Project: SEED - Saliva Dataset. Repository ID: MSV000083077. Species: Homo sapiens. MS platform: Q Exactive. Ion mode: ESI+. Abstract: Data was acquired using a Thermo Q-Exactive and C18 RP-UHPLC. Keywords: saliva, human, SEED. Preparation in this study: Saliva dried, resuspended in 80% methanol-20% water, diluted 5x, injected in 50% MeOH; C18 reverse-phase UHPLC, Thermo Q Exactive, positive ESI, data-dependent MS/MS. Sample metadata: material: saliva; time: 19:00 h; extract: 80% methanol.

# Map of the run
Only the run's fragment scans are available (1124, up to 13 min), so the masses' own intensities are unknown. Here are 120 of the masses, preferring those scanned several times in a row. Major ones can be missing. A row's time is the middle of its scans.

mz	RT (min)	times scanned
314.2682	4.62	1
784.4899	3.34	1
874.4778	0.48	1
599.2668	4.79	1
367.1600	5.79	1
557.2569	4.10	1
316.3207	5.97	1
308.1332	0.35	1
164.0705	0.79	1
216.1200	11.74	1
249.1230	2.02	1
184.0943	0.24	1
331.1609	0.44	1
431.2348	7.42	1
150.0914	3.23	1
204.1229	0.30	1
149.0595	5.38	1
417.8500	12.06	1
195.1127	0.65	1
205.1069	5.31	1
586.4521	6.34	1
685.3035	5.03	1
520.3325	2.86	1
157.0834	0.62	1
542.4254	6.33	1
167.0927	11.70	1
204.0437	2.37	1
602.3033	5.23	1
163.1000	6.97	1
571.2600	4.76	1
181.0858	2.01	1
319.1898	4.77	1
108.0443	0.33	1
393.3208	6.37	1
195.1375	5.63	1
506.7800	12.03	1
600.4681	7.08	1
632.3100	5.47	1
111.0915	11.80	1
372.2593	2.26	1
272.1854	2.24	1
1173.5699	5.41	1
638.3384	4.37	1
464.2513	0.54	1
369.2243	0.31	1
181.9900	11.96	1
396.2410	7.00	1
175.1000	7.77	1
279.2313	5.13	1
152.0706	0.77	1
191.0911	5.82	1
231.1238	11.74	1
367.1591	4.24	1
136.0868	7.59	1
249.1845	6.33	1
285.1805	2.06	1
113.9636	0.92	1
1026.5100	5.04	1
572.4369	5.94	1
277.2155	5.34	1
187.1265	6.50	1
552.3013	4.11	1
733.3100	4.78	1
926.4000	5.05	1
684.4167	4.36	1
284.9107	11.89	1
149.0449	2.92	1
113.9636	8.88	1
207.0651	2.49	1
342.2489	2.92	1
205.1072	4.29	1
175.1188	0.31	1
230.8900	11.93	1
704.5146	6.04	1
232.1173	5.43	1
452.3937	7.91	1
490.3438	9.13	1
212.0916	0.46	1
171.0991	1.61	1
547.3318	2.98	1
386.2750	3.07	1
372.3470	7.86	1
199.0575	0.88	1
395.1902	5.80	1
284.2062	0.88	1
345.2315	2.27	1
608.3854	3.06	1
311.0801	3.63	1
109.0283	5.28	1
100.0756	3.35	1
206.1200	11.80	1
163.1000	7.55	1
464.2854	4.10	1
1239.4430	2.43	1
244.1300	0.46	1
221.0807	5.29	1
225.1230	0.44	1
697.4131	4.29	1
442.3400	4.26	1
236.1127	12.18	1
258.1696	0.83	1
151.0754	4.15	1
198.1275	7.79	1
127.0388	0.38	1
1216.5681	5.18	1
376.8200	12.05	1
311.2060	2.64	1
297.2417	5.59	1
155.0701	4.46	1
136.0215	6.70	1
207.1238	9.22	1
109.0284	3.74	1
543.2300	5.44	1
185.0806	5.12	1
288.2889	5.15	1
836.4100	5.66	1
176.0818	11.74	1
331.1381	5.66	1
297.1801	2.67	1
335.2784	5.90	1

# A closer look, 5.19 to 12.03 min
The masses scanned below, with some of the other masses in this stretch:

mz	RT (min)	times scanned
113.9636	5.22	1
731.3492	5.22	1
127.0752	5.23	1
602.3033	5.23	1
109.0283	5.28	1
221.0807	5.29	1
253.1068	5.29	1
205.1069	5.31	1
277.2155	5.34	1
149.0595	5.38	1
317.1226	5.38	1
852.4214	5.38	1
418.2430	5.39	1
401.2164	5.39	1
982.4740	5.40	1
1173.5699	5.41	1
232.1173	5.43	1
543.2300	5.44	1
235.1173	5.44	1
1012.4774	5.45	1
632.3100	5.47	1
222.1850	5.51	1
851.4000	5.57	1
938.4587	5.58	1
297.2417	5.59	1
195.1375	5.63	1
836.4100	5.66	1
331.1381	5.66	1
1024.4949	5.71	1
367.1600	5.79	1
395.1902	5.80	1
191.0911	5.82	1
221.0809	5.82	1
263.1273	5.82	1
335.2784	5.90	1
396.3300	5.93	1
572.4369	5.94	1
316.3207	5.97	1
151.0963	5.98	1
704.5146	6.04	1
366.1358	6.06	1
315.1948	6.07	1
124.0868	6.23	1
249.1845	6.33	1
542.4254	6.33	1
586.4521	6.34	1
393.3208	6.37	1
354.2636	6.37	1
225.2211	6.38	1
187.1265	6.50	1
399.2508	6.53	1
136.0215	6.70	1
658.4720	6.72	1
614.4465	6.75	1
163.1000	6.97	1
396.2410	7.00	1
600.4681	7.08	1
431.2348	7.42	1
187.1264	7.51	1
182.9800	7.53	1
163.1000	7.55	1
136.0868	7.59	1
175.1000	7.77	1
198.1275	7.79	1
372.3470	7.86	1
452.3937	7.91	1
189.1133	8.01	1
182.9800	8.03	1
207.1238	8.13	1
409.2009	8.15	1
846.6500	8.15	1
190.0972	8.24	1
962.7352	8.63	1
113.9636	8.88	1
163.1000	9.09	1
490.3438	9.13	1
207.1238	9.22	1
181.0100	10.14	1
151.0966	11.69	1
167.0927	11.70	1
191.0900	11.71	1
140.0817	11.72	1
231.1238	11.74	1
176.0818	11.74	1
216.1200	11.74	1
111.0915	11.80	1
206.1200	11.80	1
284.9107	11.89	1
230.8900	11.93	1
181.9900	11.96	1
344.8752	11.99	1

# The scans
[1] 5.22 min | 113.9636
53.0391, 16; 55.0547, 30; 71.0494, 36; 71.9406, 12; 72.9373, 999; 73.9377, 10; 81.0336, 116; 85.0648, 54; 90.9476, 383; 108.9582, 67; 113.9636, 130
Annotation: Reads as iron adduct ion (FeC2H4NO+).

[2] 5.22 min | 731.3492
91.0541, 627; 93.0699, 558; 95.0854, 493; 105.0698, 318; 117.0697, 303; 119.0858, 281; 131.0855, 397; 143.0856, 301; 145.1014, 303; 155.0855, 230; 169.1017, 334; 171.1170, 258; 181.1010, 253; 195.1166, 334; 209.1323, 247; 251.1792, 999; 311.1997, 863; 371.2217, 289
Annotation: Tentative formulas, best first: C35H55O16+ 0.52. If right, neutral C35H54O16, [M+H]+. Assuming C35H55O16+: fragment formulas: 371.2217 C23H31O4+, 311.1997 C21H27O2+, 251.1792 C19H23+, 209.1323 C16H17+, 195.1166 C15H15+, 181.1010 C14H13+, 171.1170 C13H15+, 169.1017 C13H13+, 155.0855 C12H11+, 145.1014 C11H13+, 143.0856 C11H11+, 131.0855 C10H11+, 119.0858 C9H11+, 117.0697 C9H9+, 105.0698 C8H9+, 95.0854 C7H11+, 93.0699 C7H9+, 91.0541 C7H7+.

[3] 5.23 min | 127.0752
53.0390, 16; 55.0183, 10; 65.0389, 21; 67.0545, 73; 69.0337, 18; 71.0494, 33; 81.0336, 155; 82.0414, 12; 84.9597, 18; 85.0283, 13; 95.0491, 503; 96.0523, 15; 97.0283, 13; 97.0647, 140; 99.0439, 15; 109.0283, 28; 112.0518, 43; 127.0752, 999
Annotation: C7H11O2+; most likely C7H10O2 as [M+H]+. No structure assigned.
Peak assignments: 65.0389 C5H5+ (loss of C2H6O2) | 67.0545 C5H7+ (loss of C2H4O2) | 71.0494 C4H7O+ (loss of C3H4O) | 81.0336 C5H5O+ (loss of C2H6O) | 95.0491 C6H7O+ (loss of CH4O) | 97.0647 C6H9O+ (loss of CH2O) | 127.0752 C7H11O2+ (precursor)

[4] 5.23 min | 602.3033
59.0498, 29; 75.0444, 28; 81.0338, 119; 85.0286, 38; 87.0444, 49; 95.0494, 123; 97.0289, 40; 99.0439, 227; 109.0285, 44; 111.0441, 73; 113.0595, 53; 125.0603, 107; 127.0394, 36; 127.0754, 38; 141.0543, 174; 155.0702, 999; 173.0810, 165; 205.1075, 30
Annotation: C25H48NO15+; most likely C25H44O15 as [M+NH4]+. No structure assigned.
Peak assignments: 81.0338 C5H5O+ | 87.0444 C4H7O2+ | 95.0494 C6H7O+ | 99.0439 C5H7O2+ | 109.0285 C6H5O2+ | 111.0441 C6H7O2+ | 113.0595 C6H9O2+ | 125.0603 C7H9O2+ | 141.0543 C7H9O3+ | 155.0702 C8H11O3+ | 173.0810 C8H13O4+

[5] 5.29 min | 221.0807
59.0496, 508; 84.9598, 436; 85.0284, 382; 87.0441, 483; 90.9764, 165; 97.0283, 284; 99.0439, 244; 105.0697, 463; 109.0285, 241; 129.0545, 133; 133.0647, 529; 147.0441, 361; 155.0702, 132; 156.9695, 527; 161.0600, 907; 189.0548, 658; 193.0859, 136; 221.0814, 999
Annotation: Composition C12H13O4+; not identified further.
Peak assignments: 59.0496 C3H7O+ | 85.0284 C4H5O2+ | 87.0441 C4H7O2+ | 97.0283 C5H5O2+ | 99.0439 C5H7O2+ | 105.0697 C8H9+ | 109.0285 C6H5O2+ | 129.0545 C6H9O3+ (loss of C6H4O) | 133.0647 C9H9O+ (loss of C3H4O3) | 147.0441 C9H7O2+ (loss of C3H6O2) | 155.0702 C8H11O3+ (loss of C4H2O) | 161.0600 C10H9O2+ (loss of C2H4O2) | 189.0548 C11H9O3+ (loss of CH4O) | 193.0859 C11H13O3+ (loss of CO) | 221.0814 C12H13O4+ (precursor)

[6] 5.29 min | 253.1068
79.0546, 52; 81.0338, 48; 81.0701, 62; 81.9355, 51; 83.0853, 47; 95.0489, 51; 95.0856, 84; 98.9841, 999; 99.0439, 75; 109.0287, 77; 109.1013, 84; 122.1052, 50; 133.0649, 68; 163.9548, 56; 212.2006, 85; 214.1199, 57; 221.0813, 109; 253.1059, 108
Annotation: Best ion formula, uncertain: C13H17O5+. This ion alone may not settle the call. Much of the strong signal is not assigned to this ion.

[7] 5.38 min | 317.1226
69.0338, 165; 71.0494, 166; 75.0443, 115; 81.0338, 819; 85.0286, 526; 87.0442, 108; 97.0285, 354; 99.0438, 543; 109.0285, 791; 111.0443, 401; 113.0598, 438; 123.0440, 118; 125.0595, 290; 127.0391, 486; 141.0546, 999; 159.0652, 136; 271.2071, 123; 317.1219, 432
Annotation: Best ion formula, uncertain: C14H21O8+.
Peak assignments: 69.0338 C4H5O+ | 71.0494 C4H7O+ | 75.0443 C3H7O2+ | 81.0338 C5H5O+ | 85.0286 C4H5O2+ | 87.0442 C4H7O2+ | 97.0285 C5H5O2+ | 99.0438 C5H7O2+ | 109.0285 C6H5O2+ | 111.0443 C6H7O2+ | 113.0598 C6H9O2+ | 123.0440 C7H7O2+ | 125.0595 C7H9O2+ | 127.0391 C6H7O3+ | 141.0546 C7H9O3+ | 159.0652 C7H11O4+ | 317.1219 C14H21O8+ (precursor)

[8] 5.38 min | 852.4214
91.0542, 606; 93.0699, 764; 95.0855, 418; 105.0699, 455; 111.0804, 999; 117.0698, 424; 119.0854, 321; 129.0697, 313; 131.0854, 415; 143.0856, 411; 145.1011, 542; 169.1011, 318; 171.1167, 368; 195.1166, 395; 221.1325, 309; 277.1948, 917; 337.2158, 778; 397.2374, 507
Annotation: Fragments with one fitting formula: 171.1167 C13H15+, 169.1011 C13H13+, 145.1011 C11H13+, 143.0856 C11H11+, 131.0854 C10H11+, 129.0697 C10H9+, 119.0854 C9H11+, 117.0698 C9H9+, 111.0804 C7H11O+, 105.0699 C8H9+, 95.0855 C7H11+, 93.0699 C7H9+, 91.0542 C7H7+. Often a marker: 91.0542 (benzyl or tropylium); isomers are possible.

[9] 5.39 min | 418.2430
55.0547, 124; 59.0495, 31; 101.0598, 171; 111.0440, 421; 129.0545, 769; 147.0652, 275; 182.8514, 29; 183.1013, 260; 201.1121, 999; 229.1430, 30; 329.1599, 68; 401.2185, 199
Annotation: [M+NH4]+ of C20H32O8. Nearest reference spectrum (AA-BD)2 cylic, C1CCOC(=O)CCCCC(=O)OCCCCOC(=O)CCCCC(=O)OC1; the fit is partial, so an isomer is as likely.
Peak assignments: 55.0547 C4H7+ | 101.0598 C5H9O2+ | 111.0440 C6H7O2+ | 129.0545 C6H9O3+ | 147.0652 C6H11O4+ | 183.1013 C10H15O3+ | 201.1121 C10H17O4+ | 401.2185 C20H33O8+ (loss of NH3)

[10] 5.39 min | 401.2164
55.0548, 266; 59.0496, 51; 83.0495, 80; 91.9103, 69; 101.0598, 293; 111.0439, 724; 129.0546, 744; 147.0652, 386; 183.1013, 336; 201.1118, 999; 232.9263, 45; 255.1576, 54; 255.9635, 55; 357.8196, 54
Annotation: Appears at about the same time as scan 9, and the two masses fit one molecule, C20H32O8, as [M+NH4]+ there and [M+H]+ here. So this ion is probably C20H33O8+.
Peak assignments: 55.0548 C4H7+ | 59.0496 C3H7O+ | 83.0495 C5H7O+ | 101.0598 C5H9O2+ | 111.0439 C6H7O2+ | 129.0546 C6H9O3+ | 147.0652 C6H11O4+ | 183.1013 C10H15O3+ | 201.1118 C10H17O4+

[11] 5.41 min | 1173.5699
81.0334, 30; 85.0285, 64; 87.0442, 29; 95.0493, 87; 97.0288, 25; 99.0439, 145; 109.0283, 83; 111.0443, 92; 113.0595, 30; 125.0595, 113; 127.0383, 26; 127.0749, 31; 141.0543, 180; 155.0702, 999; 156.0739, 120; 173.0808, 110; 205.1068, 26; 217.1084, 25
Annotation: Fragments with one fitting formula: 173.0808 C8H13O4+, 155.0702 C8H11O3+, 141.0543 C7H9O3+, 125.0595 C7H9O2+, 111.0443 C6H7O2+, 109.0283 C6H5O2+, 99.0439 C5H7O2+, 95.0493 C6H7O+, 85.0285 C4H5O2+.

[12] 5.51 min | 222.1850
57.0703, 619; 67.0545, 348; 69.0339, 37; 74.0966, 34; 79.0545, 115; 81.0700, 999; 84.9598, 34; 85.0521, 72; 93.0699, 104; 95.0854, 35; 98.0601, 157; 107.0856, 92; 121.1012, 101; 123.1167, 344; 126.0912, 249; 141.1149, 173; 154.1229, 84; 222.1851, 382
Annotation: C14H24NO+; most likely C14H23NO as [M+H]+. No structure assigned.
Peak assignments: 57.0703 C4H9+ | 67.0545 C5H7+ | 79.0545 C6H7+ | 81.0700 C6H9+ | 93.0699 C7H9+ | 98.0601 C5H8NO+ | 107.0856 C8H11+ | 121.1012 C9H13+ | 123.1167 C9H15+ (loss of C5H9NO) | 126.0912 C7H12NO+ (loss of C7H12) | 154.1229 C9H16NO+ (loss of C5H8) | 222.1851 C14H24NO+ (precursor)

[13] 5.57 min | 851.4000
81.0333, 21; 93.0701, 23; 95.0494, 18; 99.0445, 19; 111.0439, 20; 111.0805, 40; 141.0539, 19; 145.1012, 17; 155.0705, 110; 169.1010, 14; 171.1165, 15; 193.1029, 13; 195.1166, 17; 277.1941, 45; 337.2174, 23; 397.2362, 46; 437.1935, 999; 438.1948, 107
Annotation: Composition C48H60NaO12+; not identified further. Likely class: Steroids and steroid derivatives.
Peak assignments: 111.0805 C7H11O+ | 155.0705 C8H11O3+ | 277.1941 C21H25+ | 437.1935 C24H30NaO6+

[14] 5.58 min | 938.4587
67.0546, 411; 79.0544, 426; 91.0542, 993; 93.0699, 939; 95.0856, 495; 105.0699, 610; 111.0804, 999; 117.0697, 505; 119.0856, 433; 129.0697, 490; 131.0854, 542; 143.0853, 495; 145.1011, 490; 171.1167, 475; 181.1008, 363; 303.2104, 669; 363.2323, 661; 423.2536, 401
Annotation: Fragments with one fitting formula: 171.1167 C13H15+, 145.1011 C11H13+, 143.0853 C11H11+, 131.0854 C10H11+, 129.0697 C10H9+, 119.0856 C9H11+, 117.0697 C9H9+, 111.0804 C7H11O+, 105.0699 C8H9+, 95.0856 C7H11+, 93.0699 C7H9+, 91.0542 C7H7+, 79.0544 C6H7+, 67.0546 C5H7+. Often a marker: 91.0542 (benzyl or tropylium); isomers are possible.

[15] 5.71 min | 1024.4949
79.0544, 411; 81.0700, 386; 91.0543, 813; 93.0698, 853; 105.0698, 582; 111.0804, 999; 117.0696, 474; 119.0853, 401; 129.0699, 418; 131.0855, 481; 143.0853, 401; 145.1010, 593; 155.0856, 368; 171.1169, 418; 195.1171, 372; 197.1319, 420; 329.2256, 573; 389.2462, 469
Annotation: Fragments with one fitting formula: 171.1169 C13H15+, 155.0856 C12H11+, 145.1010 C11H13+, 143.0853 C11H11+, 131.0855 C10H11+, 129.0699 C10H9+, 119.0853 C9H11+, 117.0696 C9H9+, 111.0804 C7H11O+, 105.0698 C8H9+, 93.0698 C7H9+, 91.0543 C7H7+, 81.0700 C6H9+, 79.0544 C6H7+. Often a marker: 91.0543 (benzyl or tropylium); isomers are possible.

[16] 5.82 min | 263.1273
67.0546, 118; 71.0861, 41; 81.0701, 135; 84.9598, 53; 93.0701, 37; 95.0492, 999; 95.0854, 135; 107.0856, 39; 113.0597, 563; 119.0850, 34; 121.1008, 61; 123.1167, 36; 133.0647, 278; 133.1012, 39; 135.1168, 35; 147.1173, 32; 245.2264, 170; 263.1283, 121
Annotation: Composition C15H19O4+; not identified further.
Peak assignments: 67.0546 C5H7+ | 71.0861 C5H11+ | 81.0701 C6H9+ | 95.0492 C6H7O+ | 95.0854 C7H11+ | 113.0597 C6H9O2+ | 121.1008 C9H13+ | 133.0647 C9H9O+ | 263.1283 C15H19O4+ (precursor)

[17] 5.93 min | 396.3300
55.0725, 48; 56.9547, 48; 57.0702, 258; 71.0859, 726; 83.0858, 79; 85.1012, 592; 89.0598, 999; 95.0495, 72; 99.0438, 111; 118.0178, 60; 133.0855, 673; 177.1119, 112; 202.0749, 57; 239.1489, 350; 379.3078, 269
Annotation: Tentatively 2-[2-[2-[2-(2-decoxyethoxy)ethoxy]ethoxy]ethoxy]ethanol, CCCCCCCCCCOCCOCCOCCOCCOCCO or a related isomer (C20H42O6, [M+NH4]+). Likely class: Organooxygen compounds.
Peak assignments: 57.0702 C4H9+ | 71.0859 C5H11+ | 83.0858 C6H11+ | 85.1012 C6H13+ | 89.0598 C4H9O2+ | 95.0495 C6H7O+ | 99.0438 C5H7O2+ | 133.0855 C6H13O3+ | 177.1119 C8H17O4+ | 239.1489 C10H23O6+

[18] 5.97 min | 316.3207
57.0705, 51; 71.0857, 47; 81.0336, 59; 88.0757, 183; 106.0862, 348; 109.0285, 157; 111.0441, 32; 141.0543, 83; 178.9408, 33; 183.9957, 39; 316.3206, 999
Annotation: Composition C19H42NO2+; not identified further.
Peak assignments: 57.0705 C4H9+ | 71.0857 C5H11+ | 316.3206 C19H42NO2+ (precursor)

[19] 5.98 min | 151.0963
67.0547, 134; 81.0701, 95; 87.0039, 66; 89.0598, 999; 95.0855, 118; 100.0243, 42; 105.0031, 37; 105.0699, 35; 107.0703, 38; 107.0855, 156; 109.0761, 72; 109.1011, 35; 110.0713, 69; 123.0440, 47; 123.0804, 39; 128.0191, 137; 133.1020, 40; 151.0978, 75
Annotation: C6H15O4+; most likely C6H14O4 as [M+H]+. No structure assigned.
Candidates for C6H14O4 [M+H]+, with the chance of each: 58% Triethylene glycol, OCCOCCOCCO | 42% other
Peak assignments: 67.0547 C5H7+ | 89.0598 C4H9O2+ (loss of C2H6O2) | 151.0978 C6H15O4+ (precursor)

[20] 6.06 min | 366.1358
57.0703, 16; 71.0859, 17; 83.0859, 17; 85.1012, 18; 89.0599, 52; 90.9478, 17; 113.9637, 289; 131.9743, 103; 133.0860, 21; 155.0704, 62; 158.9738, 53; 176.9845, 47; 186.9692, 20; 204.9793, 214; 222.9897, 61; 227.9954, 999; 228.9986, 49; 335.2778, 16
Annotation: Fragments with one fitting formula: 155.0704 C8H11O3+, 89.0599 C4H9O2+.

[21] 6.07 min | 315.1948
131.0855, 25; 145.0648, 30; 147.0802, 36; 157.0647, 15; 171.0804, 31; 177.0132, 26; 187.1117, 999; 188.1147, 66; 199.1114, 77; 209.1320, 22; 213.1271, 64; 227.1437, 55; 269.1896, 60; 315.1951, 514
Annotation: Level 2: 1,4a-dimethyl-9-oxo-7-propan-2-yl-3,4,10,10a-tetrahydro-2H-phenanthrene-1-carboxylic acid | C20H26O3 | [M+H]+ | CC(C)c1ccc2c(c1)C(=O)CC1C(C)(C(=O)O)CCCC21C Regioisomers cannot be ruled out by MS2.
Peak assignments: 131.0855 C10H11+ | 145.0648 C10H9O+ | 147.0802 C10H11O+ | 171.0804 C12H11O+ | 187.1117 C13H15O+ | 199.1114 C14H15O+ | 209.1320 C16H17+ | 213.1271 C15H17O+ | 227.1437 C16H19O+ (loss of C4H8O2) | 269.1896 C19H25O+ (loss of CH2O2) | 315.1951 C20H27O3+ (precursor)

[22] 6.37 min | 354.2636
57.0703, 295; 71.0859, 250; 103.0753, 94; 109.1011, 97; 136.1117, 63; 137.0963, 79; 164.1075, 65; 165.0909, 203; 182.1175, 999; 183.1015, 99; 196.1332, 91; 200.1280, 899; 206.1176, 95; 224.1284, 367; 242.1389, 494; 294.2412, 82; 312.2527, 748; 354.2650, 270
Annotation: Composition C20H36NO4+; not identified further.
Peak assignments: 57.0703 C4H9+ | 71.0859 C5H11+ | 103.0753 C5H11O2+ | 109.1011 C8H13+ | 136.1117 C9H14N+ | 137.0963 C9H13O+ | 164.1075 C10H14NO+ | 165.0909 C10H13O2+ | 182.1175 C10H16NO2+ | 183.1015 C10H15O3+ | 196.1332 C11H18NO2+ | 200.1280 C10H18NO3+ | 224.1284 C12H18NO3+ | 242.1389 C12H20NO4+ | 312.2527 C18H34NO3+ (loss of C2H2O) | 354.2650 C20H36NO4+ (precursor)

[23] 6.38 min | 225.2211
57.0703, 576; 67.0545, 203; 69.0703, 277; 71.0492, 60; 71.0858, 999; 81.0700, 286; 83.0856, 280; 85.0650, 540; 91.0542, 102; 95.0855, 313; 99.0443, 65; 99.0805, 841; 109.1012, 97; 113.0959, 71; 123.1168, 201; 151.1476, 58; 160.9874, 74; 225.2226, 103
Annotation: Composition C15H29O+; not identified further.
Peak assignments: 57.0703 C4H9+ | 67.0545 C5H7+ | 69.0703 C5H9+ | 71.0492 C4H7O+ | 71.0858 C5H11+ | 81.0700 C6H9+ | 83.0856 C6H11+ | 85.0650 C5H9O+ | 95.0855 C7H11+ | 99.0805 C6H11O+ | 109.1012 C8H13+ | 113.0959 C7H13O+ | 123.1168 C9H15+ | 151.1476 C11H19+ (loss of C4H10O) | 225.2226 C15H29O+ (precursor)

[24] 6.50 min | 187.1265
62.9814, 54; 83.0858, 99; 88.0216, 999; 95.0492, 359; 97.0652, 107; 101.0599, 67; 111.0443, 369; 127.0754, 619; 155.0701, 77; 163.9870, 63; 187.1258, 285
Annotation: Composition C9H19N2S+; not identified further. A better scan would help confirm this.

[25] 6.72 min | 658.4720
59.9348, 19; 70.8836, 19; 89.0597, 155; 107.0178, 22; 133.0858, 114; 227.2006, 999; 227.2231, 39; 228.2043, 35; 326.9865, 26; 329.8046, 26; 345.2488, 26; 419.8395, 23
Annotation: Likely CCCCCCCCCCCC(=O)OCCOCCOCCOCCOCCOCCOCCOCCOCCOCCO or a close isomer (C32H64O12, [M+NH4]+). Likely class: Fatty Acyls.
Peak assignments: 89.0597 C4H9O2+ | 133.0858 C6H13O3+ | 227.2006 C14H27O2+

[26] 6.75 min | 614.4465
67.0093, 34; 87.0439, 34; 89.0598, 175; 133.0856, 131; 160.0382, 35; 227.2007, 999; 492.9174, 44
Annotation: Likely CCCCCCCCCCCC(=O)OCCOCCOCCOCCOCCOCCOCCOCCOCCO or a close isomer (C30H60O11, [M+NH4]+).
Peak assignments: 89.0598 C4H9O2+ | 133.0856 C6H13O3+ | 227.2007 C14H27O2+

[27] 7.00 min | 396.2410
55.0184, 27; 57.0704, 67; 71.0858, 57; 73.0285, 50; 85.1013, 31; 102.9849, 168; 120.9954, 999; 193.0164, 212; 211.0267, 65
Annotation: C18H38NO6S+; most likely C18H34O6S as [M+NH4]+. No structure assigned.
Candidates for C18H34O6S [M+NH4]+, with the chance of each: 17% CCCCCCCCCCCCOC(=O)CCS(=O)(=O)CCC(=O)O (in silico) | 83% other
Peak assignments: 57.0704 C4H9+ | 71.0858 C5H11+ | 73.0285 C3H5O2+ | 102.9849 C3H3O2S+ | 120.9954 C3H5O3S+ | 193.0164 C6H9O5S+ | 211.0267 C6H11O6S+

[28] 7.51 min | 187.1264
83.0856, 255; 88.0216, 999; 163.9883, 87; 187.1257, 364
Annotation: C9H19N2S+; most likely C9H18N2S as [M+H]+. No structure assigned.
Candidates for C9H18N2S [M+H]+, with the chance of each: 28% 3-cyclohexyl-1,1-dimethylthiourea, CN(C)C(=S)NC1CCCCC1 | 3% N,4-diethyl-4-methyl-1,3-thiazinan-2-imine, CCN=C1NC(C)(CC)CCS1 | 69% other
Peak assignments: 83.0856 C6H11+ | 88.0216 C3H6NS+ (loss of C6H13N) | 187.1257 C9H19N2S+ (precursor)

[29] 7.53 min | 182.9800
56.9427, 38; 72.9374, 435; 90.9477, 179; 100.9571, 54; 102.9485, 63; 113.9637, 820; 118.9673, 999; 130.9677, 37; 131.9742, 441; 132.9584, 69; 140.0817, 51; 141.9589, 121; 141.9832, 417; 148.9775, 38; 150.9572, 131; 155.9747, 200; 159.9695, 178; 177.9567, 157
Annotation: Reads as inorganic or metal-containing ion.

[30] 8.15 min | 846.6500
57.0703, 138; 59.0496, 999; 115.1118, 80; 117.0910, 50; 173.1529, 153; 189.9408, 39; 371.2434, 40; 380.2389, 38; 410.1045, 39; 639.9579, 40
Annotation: Fragments with one fitting formula: 115.1118 C7H15O+, 59.0496 C3H7O+, 57.0703 C4H9+.

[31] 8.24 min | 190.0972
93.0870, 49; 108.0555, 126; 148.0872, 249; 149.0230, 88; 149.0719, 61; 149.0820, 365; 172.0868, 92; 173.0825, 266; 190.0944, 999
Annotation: Losses from the precursor: H2O to 172.0868, C2H2O to 148.0872. Fragments with one fitting formula: 172.0868 C10H10N3+, 149.0820 C7H9N4+, 148.0872 C8H10N3+, 108.0555 C5H6N3+.

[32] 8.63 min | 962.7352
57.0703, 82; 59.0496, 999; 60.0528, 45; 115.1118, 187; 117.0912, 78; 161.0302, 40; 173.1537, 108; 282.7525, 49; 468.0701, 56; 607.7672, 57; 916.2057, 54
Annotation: Fragments with one fitting formula: 173.1537 C10H21O2+, 117.0912 C6H13O2+, 115.1118 C7H15O+, 59.0496 C3H7O+, 57.0703 C4H9+.

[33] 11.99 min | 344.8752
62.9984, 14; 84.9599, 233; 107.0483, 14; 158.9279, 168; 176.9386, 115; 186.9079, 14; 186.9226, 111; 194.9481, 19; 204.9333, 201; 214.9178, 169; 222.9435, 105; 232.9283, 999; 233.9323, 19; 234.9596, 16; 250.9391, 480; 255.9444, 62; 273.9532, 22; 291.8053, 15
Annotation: Reads as inorganic or metal-containing ion.

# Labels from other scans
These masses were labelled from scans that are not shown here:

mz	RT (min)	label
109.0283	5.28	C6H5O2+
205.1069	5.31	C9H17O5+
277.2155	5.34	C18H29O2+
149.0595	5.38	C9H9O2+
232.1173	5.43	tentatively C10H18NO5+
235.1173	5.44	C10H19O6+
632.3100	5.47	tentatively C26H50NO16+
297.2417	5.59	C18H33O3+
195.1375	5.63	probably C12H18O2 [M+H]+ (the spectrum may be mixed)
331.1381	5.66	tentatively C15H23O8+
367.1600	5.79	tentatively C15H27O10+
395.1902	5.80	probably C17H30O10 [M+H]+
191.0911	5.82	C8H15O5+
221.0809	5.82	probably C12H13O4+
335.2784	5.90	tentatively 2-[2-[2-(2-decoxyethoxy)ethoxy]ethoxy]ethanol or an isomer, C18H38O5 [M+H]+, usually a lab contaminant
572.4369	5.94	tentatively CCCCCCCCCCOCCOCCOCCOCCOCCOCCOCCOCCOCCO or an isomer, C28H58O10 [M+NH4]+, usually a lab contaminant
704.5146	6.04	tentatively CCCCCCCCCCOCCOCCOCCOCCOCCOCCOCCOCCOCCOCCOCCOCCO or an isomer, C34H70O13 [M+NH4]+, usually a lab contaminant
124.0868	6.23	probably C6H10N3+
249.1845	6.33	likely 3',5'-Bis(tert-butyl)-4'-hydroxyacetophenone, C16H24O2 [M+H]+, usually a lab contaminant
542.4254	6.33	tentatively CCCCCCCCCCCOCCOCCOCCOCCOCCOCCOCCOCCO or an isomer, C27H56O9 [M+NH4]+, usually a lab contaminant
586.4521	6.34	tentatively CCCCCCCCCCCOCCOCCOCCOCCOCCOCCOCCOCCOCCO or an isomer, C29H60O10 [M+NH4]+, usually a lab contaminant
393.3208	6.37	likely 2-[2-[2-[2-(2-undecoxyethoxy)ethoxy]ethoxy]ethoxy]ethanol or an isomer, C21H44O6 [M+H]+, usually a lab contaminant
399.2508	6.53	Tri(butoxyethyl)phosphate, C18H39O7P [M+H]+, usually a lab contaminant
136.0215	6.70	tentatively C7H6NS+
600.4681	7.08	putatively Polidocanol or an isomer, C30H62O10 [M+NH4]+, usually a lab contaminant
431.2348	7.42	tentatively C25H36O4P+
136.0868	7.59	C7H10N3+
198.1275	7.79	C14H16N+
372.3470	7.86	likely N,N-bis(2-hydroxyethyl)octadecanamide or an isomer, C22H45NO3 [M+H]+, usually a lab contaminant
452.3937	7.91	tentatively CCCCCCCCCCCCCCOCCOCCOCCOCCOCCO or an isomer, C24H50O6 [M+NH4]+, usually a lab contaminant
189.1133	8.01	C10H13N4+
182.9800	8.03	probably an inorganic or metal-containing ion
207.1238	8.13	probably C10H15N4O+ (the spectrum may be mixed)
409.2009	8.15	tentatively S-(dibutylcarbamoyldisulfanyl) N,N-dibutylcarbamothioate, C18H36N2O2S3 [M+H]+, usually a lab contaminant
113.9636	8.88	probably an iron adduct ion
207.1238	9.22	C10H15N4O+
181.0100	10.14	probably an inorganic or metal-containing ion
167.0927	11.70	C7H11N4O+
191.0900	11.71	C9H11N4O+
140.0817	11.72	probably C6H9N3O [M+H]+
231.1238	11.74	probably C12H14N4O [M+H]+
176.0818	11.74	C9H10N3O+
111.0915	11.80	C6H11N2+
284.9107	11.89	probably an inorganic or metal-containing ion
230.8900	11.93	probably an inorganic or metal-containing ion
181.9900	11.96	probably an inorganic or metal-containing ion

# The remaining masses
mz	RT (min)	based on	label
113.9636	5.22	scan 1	probably an iron adduct ion
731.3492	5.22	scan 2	no label
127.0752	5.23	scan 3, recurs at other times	probably C7H10O2 [M+H]+ (perhaps background, or a peak's tail)
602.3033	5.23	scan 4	probably C25H44O15 [M+NH4]+
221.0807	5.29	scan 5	C12H13O4+
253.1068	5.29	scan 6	tentatively C13H17O5+ (the spectrum may be mixed)
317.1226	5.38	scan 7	tentatively C14H21O8+
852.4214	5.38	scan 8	no label
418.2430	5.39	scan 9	tentatively (AA-BD)2 cylic or an isomer, C20H32O8 [M+NH4]+, usually a lab contaminant
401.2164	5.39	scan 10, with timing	probably [M+H]+ of the molecule that gives 418.2430 (tentatively (AA-BD)2 cylic or an isomer), usually a lab contaminant
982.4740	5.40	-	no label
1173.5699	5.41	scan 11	no label
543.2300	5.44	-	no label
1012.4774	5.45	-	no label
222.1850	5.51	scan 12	probably C14H23NO [M+H]+
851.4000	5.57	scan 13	C48H60NaO12+
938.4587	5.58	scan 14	no label
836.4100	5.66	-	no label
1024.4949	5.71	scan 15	no label
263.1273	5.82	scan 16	C15H19O4+
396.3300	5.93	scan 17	tentatively 2-[2-[2-[2-(2-decoxyethoxy)ethoxy]ethoxy]ethoxy]ethanol or an isomer, C20H42O6 [M+NH4]+, usually a lab contaminant
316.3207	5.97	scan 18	C19H42NO2+
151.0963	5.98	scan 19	probably C6H14O4 [M+H]+
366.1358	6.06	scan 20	no label
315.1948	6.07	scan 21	putatively 1,4a-dimethyl-9-oxo-7-propan-2-yl-3,4,10,10a-tetrahydro-2H-phenanthrene-1-carboxylic acid, C20H26O3 [M+H]+
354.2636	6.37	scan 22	C20H36NO4+
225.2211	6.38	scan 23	C15H29O+
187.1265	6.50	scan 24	probably C9H19N2S+
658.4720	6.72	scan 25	likely CCCCCCCCCCCC(=O)OCCOCCOCCOCCOCCOCCOCCOCCOCCOCCO or an isomer, C32H64O12 [M+NH4]+, usually a lab contaminant
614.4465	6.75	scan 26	likely CCCCCCCCCCCC(=O)OCCOCCOCCOCCOCCOCCOCCOCCOCCO or an isomer, C30H60O11 [M+NH4]+, usually a lab contaminant
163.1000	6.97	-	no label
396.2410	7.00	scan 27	probably C18H34O6S [M+NH4]+
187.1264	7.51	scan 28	probably C9H18N2S [M+H]+
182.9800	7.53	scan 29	probably an inorganic or metal-containing ion
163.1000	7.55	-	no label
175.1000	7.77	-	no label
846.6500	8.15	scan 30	no label
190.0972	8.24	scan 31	no label
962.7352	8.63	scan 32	no label
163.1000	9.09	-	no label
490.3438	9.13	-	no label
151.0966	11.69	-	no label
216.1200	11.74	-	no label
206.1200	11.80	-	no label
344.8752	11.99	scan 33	probably an inorganic or metal-containing ion

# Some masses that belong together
- At 5.39 min, 2 masses probably come from one molecule, tentatively (AA-BD)2 cylic or an isomer (C20H32O8), usually a lab contaminant: 418.2430 [M+NH4]+ and 401.2164 [M+H]+.